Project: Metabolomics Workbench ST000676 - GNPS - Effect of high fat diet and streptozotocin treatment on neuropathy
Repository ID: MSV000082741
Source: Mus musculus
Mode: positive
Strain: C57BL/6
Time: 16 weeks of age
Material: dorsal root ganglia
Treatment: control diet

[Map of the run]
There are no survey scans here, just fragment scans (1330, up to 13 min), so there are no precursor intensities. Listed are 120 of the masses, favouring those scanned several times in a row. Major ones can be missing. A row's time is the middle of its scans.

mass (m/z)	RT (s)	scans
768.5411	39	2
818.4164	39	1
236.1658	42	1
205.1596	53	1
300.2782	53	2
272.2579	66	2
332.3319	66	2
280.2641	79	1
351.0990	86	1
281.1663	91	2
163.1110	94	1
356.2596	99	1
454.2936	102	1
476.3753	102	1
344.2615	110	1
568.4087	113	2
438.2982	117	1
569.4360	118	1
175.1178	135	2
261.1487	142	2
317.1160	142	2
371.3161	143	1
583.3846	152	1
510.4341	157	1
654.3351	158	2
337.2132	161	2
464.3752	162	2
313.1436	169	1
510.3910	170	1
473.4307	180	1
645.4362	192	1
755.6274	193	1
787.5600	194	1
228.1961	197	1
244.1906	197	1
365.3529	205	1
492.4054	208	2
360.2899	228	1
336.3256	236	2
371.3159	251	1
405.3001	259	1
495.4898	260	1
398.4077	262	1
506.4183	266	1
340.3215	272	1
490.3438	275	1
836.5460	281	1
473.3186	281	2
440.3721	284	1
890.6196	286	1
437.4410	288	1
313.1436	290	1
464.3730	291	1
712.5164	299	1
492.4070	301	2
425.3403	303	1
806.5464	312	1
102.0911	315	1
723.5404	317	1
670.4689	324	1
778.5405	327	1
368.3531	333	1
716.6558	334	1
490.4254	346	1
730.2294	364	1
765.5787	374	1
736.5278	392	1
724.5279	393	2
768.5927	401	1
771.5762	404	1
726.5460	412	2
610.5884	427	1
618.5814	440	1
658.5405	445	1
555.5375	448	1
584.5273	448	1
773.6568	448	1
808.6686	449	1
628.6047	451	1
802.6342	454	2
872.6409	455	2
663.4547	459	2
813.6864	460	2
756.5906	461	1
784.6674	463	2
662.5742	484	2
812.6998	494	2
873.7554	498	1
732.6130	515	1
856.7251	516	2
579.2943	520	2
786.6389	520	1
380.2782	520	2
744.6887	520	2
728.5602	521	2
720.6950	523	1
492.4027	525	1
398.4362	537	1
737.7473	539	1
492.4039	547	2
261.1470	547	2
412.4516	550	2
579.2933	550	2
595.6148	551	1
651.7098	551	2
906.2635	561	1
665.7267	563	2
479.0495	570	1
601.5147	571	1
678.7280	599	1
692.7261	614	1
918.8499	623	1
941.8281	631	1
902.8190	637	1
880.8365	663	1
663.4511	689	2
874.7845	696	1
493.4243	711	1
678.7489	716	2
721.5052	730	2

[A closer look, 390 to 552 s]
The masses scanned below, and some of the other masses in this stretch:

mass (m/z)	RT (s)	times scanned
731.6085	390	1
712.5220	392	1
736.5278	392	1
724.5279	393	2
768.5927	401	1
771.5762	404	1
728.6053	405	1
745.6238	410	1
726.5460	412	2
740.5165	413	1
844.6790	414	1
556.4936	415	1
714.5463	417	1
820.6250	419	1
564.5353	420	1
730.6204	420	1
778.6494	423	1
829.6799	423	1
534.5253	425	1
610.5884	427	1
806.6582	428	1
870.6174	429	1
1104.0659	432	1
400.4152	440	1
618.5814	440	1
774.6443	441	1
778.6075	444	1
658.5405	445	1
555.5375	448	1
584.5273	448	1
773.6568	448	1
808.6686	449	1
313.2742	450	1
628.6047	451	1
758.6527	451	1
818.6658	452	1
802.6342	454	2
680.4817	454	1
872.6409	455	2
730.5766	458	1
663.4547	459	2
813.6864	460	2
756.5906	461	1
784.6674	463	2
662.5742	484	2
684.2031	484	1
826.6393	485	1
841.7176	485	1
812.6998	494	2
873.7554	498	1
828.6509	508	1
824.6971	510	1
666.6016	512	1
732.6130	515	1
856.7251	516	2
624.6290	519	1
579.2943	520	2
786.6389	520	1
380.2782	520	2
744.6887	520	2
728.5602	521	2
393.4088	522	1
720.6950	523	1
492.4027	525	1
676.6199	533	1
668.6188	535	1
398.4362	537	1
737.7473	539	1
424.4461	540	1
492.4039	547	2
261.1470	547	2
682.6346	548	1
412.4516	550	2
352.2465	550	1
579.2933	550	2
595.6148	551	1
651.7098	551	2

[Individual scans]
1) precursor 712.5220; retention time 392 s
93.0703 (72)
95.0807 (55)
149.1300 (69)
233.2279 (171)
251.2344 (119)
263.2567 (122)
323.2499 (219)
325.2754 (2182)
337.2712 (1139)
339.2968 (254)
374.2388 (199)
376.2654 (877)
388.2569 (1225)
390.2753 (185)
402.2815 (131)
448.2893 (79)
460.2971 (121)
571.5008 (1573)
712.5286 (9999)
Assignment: A weak lead: PC O-30:1, C38H76NO7P, [M+Na]+. This ion alone may not settle the call. Estimated probability 0.55.
Fragment ions: m/z 251.2344 C15H32NaO+ | m/z 388.2569 C18H40NNaO4P+ | m/z 712.5286 C38H76NNaO7P+ precursor

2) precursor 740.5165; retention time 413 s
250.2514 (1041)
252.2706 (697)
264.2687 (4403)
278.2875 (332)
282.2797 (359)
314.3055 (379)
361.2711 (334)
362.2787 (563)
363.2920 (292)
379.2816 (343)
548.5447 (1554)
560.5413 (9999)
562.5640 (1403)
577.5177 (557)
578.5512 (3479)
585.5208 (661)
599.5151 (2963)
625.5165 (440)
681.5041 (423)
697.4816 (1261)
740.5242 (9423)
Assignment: A weak lead: PC 31:1, C39H76NO8P, [M+Na]+. This ion alone may not settle the call. Estimated probability 0.51.
Fragment ions: m/z 264.2687 C18H34N+ | m/z 578.5512 C37H72NO3+ | m/z 585.5208 C37H70NaO3+ | m/z 625.5165 C34H74O7P+ | m/z 740.5242 C39H76NNaO8P+ precursor

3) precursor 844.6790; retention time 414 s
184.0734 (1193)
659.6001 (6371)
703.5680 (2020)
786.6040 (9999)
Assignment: Ion C48H95NO8P+, likely [M+H]+ of C48H94NO8P; structure open. Estimated probability 0.90. Class: Glycerophospholipids. This scan alone may not settle the call.
Fragment ions: m/z 184.0734 C5H15NO4P+ | m/z 786.6040 C44H85NO8P+

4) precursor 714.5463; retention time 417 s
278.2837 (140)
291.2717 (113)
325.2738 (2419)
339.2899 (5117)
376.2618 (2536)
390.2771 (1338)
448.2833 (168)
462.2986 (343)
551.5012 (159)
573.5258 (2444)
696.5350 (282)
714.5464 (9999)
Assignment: Best ion formula, uncertain: C40H77NO7P+.
Fragment ions: m/z 325.2738 C20H37O3+ | m/z 339.2899 C21H39O3+ | m/z 462.2986 C23H45NO6P+ | m/z 573.5258 C38H69O3+ | m/z 696.5350 C40H75NO6P+ | m/z 714.5464 C40H77NO7P+ precursor

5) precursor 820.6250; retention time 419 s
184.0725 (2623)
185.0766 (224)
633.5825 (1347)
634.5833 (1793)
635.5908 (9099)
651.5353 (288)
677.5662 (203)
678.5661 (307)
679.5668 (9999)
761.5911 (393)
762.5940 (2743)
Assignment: Probably PC O-40:6, C48H86NO7P, as [M+H]+. This scan alone may not settle the call. Estimated probability 0.72.
Fragment ions: m/z 184.0725 C5H15NO4P+ | m/z 633.5825 C41H77O4+ | m/z 679.5668 C45H75O4+ | m/z 762.5940 C46H83O6P+•

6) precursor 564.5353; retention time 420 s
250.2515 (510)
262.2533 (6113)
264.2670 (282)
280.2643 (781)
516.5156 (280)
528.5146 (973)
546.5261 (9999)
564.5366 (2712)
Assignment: A weak lead: Cer 36:2;O2, C36H69NO3, [M+H]+. Estimated probability 0.58.
Fragment ions: m/z 250.2515 C17H32N+ | m/z 262.2533 C18H32N+ | m/z 280.2643 C18H34NO+ | m/z 528.5146 C36H66NO+ | m/z 546.5261 C36H68NO2+ | m/z 564.5366 C36H70NO3+ precursor

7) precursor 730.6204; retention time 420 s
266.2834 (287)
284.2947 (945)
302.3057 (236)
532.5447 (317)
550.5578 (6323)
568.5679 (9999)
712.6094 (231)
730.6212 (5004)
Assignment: Probably HexCer 36:0;O2, C42H83NO8, as [M+H]+. Estimated probability 0.81.
Fragment ions: m/z 284.2947 C18H38NO+ | m/z 550.5578 C36H72NO2+ | m/z 568.5679 C36H74NO3+ | m/z 730.6212 C42H84NO8+ precursor

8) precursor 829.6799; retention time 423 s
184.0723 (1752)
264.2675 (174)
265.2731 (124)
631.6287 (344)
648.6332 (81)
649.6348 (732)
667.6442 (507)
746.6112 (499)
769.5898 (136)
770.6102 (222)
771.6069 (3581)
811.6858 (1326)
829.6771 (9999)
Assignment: Best ion formula, uncertain: C47H94N2O7P+.

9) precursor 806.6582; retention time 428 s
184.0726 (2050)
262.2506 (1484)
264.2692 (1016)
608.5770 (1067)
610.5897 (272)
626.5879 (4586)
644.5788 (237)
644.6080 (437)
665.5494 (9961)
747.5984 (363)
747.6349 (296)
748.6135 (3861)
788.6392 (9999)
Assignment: Ion C48H88NO8+, likely [M+H]+ of C48H87NO8; structure open. Estimated probability 0.88.
Fragment ions: m/z 264.2692 C18H34N+ | m/z 608.5770 C42H74NO+ | m/z 626.5879 C42H76NO2+ | m/z 788.6392 C48H86NO7+

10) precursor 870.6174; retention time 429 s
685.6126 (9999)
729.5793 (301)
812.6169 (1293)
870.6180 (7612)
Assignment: A weak lead: PS 42:3, C48H88NO10P, [M+H]+. Estimated probability 0.51.
Fragment ions: m/z 685.6126 C45H81O4+ | m/z 812.6169 C46H87NO8P+ | m/z 870.6180 C48H89NO10P+ precursor

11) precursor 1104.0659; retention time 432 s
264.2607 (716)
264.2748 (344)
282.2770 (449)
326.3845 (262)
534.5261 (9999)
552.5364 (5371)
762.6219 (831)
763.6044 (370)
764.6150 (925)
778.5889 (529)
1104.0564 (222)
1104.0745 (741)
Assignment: Best ion formula, uncertain: C70H139N2O6+. Some main peaks are unassigned, so the spectrum may be mixed.

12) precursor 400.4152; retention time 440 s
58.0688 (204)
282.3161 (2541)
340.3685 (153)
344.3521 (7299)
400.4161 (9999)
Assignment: Ion C25H54NO2+, likely [M]+ of C25H54NO2; structure open. This scan alone may not settle the call. Estimated probability 0.79.
Fragment ions: m/z 282.3161 C19H40N+ | m/z 344.3521 C21H46NO2+ | m/z 400.4161 C25H54NO2+ precursor

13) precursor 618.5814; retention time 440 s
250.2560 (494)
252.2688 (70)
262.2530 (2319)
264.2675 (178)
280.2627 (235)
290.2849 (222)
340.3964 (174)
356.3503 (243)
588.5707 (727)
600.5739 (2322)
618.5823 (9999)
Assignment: A weak lead: Cer 40:3;O2, C40H75NO3, [M+H]+. Estimated probability 0.68.
Fragment ions: m/z 262.2530 C18H32N+ | m/z 264.2675 C18H34N+ | m/z 280.2627 C18H34NO+ | m/z 290.2849 C20H36N+ | m/z 356.3503 C22H46NO2+ | m/z 588.5707 C39H74NO2+ | m/z 600.5739 C40H74NO2+ | m/z 618.5823 C40H76NO3+ precursor

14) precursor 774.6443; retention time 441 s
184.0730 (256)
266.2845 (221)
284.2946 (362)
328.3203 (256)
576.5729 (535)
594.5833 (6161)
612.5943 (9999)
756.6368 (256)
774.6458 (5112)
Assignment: Probably HexCer 38:0;O3, C44H87NO9, as [M+H]+. Estimated probability 0.74.
Fragment ions: m/z 576.5729 C38H74NO2+ | m/z 594.5833 C38H76NO3+ | m/z 612.5943 C38H78NO4+ | m/z 774.6458 C44H88NO9+ precursor

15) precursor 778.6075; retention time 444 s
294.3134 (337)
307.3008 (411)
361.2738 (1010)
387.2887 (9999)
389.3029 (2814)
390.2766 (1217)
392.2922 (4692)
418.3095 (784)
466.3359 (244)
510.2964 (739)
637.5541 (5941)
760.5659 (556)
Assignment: Best ion formula, uncertain: C44H86NNaO6P+. This ion alone may not settle the call. Estimated probability 0.83.
Fragment ions: m/z 307.3008 C21H39O+ | m/z 361.2738 C23H37O3+ | m/z 387.2887 C25H39O3+ | m/z 510.2964 C25H46NNaO6P+

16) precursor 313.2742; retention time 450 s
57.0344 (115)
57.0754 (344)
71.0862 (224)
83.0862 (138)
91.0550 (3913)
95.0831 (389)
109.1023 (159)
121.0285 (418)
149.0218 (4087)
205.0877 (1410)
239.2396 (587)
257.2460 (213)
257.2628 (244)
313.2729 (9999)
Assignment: Best ion formula, uncertain: C19H37O3+. May be an in-source fragment.

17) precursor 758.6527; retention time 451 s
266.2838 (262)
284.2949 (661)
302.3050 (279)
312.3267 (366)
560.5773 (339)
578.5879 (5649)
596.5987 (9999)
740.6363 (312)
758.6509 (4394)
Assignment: Probably HexCer 38:0;O2, C44H87NO8, as [M+H]+. Estimated probability 0.85.
Fragment ions: m/z 284.2949 C18H38NO+ | m/z 578.5879 C38H76NO2+ | m/z 596.5987 C38H78NO3+ | m/z 758.6509 C44H88NO8+ precursor

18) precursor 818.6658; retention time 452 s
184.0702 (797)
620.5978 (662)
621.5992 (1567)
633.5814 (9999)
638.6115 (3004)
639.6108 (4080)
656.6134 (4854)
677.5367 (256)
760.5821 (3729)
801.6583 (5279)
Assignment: Ion C46H93NO8P+, likely [M+H]+ of C46H92NO8P; structure open. Estimated probability 0.86. Class: Glycerophospholipids. This scan alone may not settle the call.
Fragment ions: m/z 620.5978 C40H78NO3+ | m/z 621.5992 C44H77O+ | m/z 633.5814 C41H77O4+ | m/z 656.6134 C40H83NO3P+ | m/z 760.5821 C42H83NO8P+

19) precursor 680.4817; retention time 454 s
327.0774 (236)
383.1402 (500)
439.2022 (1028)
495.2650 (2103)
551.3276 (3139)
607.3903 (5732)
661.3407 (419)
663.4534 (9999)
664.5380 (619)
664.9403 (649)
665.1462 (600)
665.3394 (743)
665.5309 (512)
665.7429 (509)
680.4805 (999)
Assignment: Tentatively Tris(2,4-di-tert-butylphenyl)phosphate, CC(C)(C)c1ccc(OP(=O)(Oc2ccc(C(C)(C)C)cc2C(C)(C)C)Oc2ccc(C(C)(C)C)cc2C(C)(C)C)c(C(C)(C)C)c1 (C42H63O4P, [M+NH4]+). Estimated probability 0.60.
Fragment ions: m/z 383.1402 C22H24O4P+ | m/z 439.2022 C26H32O4P+ | m/z 495.2650 C30H40O4P+ | m/z 551.3276 C34H48O4P+ | m/z 607.3903 C38H56O4P+ | m/z 663.4534 C42H64O4P+ | m/z 680.4805 C42H67NO4P+ precursor
Structure candidates for C42H63O4P [M+NH4]+, most likely first: Tris(2,4-di-tert-butylphenyl)phosphate, CC(C)(C)c1ccc(OP(=O)(Oc2ccc(C(C)(C)C)cc2C(C)(C)C)Oc2ccc(C(C)(C)C)cc2C(C)(C)C)c(C(C)(C)C)c1 (0.60) | tris(3,5-ditert-butylphenyl) phosphate, CC(C)(C)c1cc(OP(=O)(Oc2cc(C(C)(C)C)cc(C(C)(C)C)c2)Oc2cc(C(C)(C)C)cc(C(C)(C)C)c2)cc(C(C)(C)C)c1 (0.04) | none of these (0.36)

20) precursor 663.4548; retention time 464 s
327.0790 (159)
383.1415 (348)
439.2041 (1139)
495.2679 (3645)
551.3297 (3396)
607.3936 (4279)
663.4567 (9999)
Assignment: Comes out with scan 19, and the two masses fit one molecule, C42H63O4P, as [M+NH4]+ there and [M+H]+ here. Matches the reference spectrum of Tris(2,4-di-tert-butylphenyl)phosphate. Formula C42H63O4P, ion [M+H]+, structure CC(C)(C)c1ccc(OP(=O)(Oc2ccc(C(C)(C)C)cc2C(C)(C)C)Oc2ccc(C(C)(C)C)cc2C(C)(C)C)c(C(C)(C)C)c1. Belongs to Organic acids and derivatives > Organic phosphoric acids and derivatives.
Fragment ions: m/z 383.1415 C22H24O4P+ | m/z 439.2041 C26H32O4P+ | m/z 495.2679 C30H40O4P+ | m/z 551.3297 C34H48O4P+ | m/z 607.3936 C38H56O4P+ | m/z 663.4567 C42H64O4P+ precursor

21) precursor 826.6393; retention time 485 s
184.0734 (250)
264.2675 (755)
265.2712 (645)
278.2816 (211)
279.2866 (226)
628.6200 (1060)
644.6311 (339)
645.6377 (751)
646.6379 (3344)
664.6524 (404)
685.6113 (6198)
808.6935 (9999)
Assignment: The ion is C47H89NO8P+. Estimated probability 0.91. Class: Glycerophospholipids.
Fragment ions: m/z 264.2675 C18H34N+ | m/z 628.6200 C39H82NO4+ | m/z 685.6113 C45H81O4+

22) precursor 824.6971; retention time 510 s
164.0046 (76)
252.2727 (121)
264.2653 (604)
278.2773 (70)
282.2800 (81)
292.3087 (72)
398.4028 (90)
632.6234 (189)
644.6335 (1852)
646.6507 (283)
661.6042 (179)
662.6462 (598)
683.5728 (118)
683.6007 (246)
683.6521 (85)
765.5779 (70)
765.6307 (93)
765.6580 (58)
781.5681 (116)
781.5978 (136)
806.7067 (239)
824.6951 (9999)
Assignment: Ion C49H94NO8+, likely [M+H]+ of C49H93NO8; structure open. Estimated probability 0.71.
Fragment ions: m/z 282.2800 C18H36NO+ | m/z 632.6234 C46H80+• | m/z 644.6335 C43H82NO2+ | m/z 646.6507 C43H84NO2+ | m/z 662.6462 C43H84NO3+ | m/z 683.6521 C43H87O5+ | m/z 824.6951 C49H94NO8+ precursor

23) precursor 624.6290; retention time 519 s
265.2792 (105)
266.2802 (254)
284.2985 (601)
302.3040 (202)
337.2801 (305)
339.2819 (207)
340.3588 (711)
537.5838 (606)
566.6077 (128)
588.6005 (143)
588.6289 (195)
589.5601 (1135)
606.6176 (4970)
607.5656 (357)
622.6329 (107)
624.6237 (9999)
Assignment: Best ion formula, uncertain: C40H82NO3+. This ion alone may not settle the call. Estimated probability 0.78.
Fragment ions: m/z 302.3040 C18H40NO2+ | m/z 340.3588 C22H46NO+ | m/z 606.6176 C40H80NO2+ | m/z 624.6237 C40H82NO3+ precursor

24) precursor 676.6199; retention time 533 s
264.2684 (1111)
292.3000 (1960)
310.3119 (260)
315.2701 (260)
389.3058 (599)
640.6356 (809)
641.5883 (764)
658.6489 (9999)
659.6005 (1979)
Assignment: Best ion formula, uncertain: C43H80NO4+. What was isolated is the M+2 isotope of that ion.

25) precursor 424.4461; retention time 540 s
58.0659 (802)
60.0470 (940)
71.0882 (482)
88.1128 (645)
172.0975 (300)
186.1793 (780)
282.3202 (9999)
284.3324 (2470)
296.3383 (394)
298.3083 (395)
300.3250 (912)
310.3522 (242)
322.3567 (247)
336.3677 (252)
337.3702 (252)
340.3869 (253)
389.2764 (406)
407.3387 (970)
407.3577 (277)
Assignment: By mass alone: 88.1128 C5H14N+, 58.0659 C3H8N+.

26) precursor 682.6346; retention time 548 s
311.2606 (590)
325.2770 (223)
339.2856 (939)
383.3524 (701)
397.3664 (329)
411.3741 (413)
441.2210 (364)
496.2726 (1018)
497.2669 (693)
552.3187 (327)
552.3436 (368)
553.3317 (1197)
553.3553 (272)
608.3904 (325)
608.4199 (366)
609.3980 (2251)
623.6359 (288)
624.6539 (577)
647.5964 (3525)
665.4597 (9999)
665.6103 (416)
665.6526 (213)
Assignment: The ion is C42H84NO5+. Some main peaks are unassigned, so the spectrum may be mixed.

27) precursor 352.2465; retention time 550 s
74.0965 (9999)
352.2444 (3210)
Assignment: The ion is C20H34NO4+. This scan alone may not settle the call. Estimated probability 0.92.
Fragment ions: m/z 74.0965 C4H12N+ | m/z 352.2444 C20H34NO4+ precursor

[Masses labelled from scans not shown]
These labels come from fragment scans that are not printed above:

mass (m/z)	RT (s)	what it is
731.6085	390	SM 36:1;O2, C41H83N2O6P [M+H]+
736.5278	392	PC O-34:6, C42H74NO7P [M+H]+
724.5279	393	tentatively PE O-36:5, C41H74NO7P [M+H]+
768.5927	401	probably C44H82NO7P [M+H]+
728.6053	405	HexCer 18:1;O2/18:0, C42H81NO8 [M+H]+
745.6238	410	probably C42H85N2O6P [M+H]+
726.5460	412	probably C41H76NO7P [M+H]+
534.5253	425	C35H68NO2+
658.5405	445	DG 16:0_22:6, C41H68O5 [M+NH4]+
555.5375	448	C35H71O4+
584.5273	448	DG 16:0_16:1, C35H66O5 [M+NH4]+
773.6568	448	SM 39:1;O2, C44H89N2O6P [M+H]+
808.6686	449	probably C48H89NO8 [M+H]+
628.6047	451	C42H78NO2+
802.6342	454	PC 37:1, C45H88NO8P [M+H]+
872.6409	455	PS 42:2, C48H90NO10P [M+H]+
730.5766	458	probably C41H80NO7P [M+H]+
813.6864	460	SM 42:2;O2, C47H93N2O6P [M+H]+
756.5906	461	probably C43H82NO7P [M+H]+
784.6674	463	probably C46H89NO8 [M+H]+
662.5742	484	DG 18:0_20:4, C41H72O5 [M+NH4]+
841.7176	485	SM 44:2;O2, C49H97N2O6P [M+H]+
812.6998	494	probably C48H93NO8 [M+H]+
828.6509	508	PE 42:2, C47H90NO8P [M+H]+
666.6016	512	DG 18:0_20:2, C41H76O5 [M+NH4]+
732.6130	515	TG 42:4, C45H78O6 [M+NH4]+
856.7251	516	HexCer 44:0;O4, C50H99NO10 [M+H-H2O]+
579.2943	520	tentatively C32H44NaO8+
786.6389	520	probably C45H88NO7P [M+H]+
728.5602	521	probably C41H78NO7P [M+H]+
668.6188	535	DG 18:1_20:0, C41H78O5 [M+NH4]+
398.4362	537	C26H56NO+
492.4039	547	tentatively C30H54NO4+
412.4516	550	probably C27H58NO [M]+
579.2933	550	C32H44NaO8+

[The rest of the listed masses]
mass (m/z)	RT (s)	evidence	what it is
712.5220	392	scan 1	tentatively PC O-30:1, C38H76NO7P [M+Na]+
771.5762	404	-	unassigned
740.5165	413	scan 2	tentatively PC 31:1, C39H76NO8P [M+Na]+
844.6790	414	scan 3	probably C48H94NO8P [M+H]+
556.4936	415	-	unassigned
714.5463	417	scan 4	tentatively C40H77NO7P+
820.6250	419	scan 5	likely PC O-40:6, C48H86NO7P [M+H]+
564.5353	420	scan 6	tentatively Cer 36:2;O2, C36H69NO3 [M+H]+
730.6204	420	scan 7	likely HexCer 36:0;O2, C42H83NO8 [M+H]+
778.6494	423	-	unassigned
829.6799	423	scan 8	tentatively C47H94N2O7P+
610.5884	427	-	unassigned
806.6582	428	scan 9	probably C48H87NO8 [M+H]+
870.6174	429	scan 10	tentatively PS 42:3, C48H88NO10P [M+H]+
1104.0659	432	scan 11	tentatively C70H139N2O6+ (the spectrum may be mixed)
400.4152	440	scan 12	probably C25H54NO2 [M]+
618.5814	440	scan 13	tentatively Cer 40:3;O2, C40H75NO3 [M+H]+
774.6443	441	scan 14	likely HexCer 38:0;O3, C44H87NO9 [M+H]+
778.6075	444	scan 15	tentatively C44H86NNaO6P+
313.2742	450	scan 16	tentatively C19H37O3+
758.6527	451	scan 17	likely HexCer 38:0;O2, C44H87NO8 [M+H]+
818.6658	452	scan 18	probably C46H92NO8P [M+H]+
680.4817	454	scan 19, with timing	probably [M+NH4]+ of the molecule that gives 663.4547 (putatively Tris(2,4-di-tert-butylphenyl)phosphate), usually a lab contaminant
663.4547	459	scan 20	putatively Tris(2,4-di-tert-butylphenyl)phosphate, C42H63O4P [M+H]+, usually a lab contaminant
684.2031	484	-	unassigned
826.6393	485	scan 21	C47H89NO8P+
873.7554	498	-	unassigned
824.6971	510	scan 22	probably C49H93NO8 [M+H]+
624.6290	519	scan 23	tentatively C40H82NO3+
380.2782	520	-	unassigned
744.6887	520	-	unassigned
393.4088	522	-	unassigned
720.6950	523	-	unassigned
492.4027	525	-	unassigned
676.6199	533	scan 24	perhaps an isotope peak of C43H80NO4+
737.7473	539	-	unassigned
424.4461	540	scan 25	unassigned
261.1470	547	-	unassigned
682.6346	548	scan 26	probably C42H84NO5+ (the spectrum may be mixed)
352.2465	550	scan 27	probably C20H34NO4+
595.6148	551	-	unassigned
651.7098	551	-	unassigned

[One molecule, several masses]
- At 459 s, 2 masses probably come from one molecule, putatively Tris(2,4-di-tert-butylphenyl)phosphate (C42H63O4P), usually a lab contaminant: 663.4547 [M+H]+ and 680.4817 [M+NH4]+.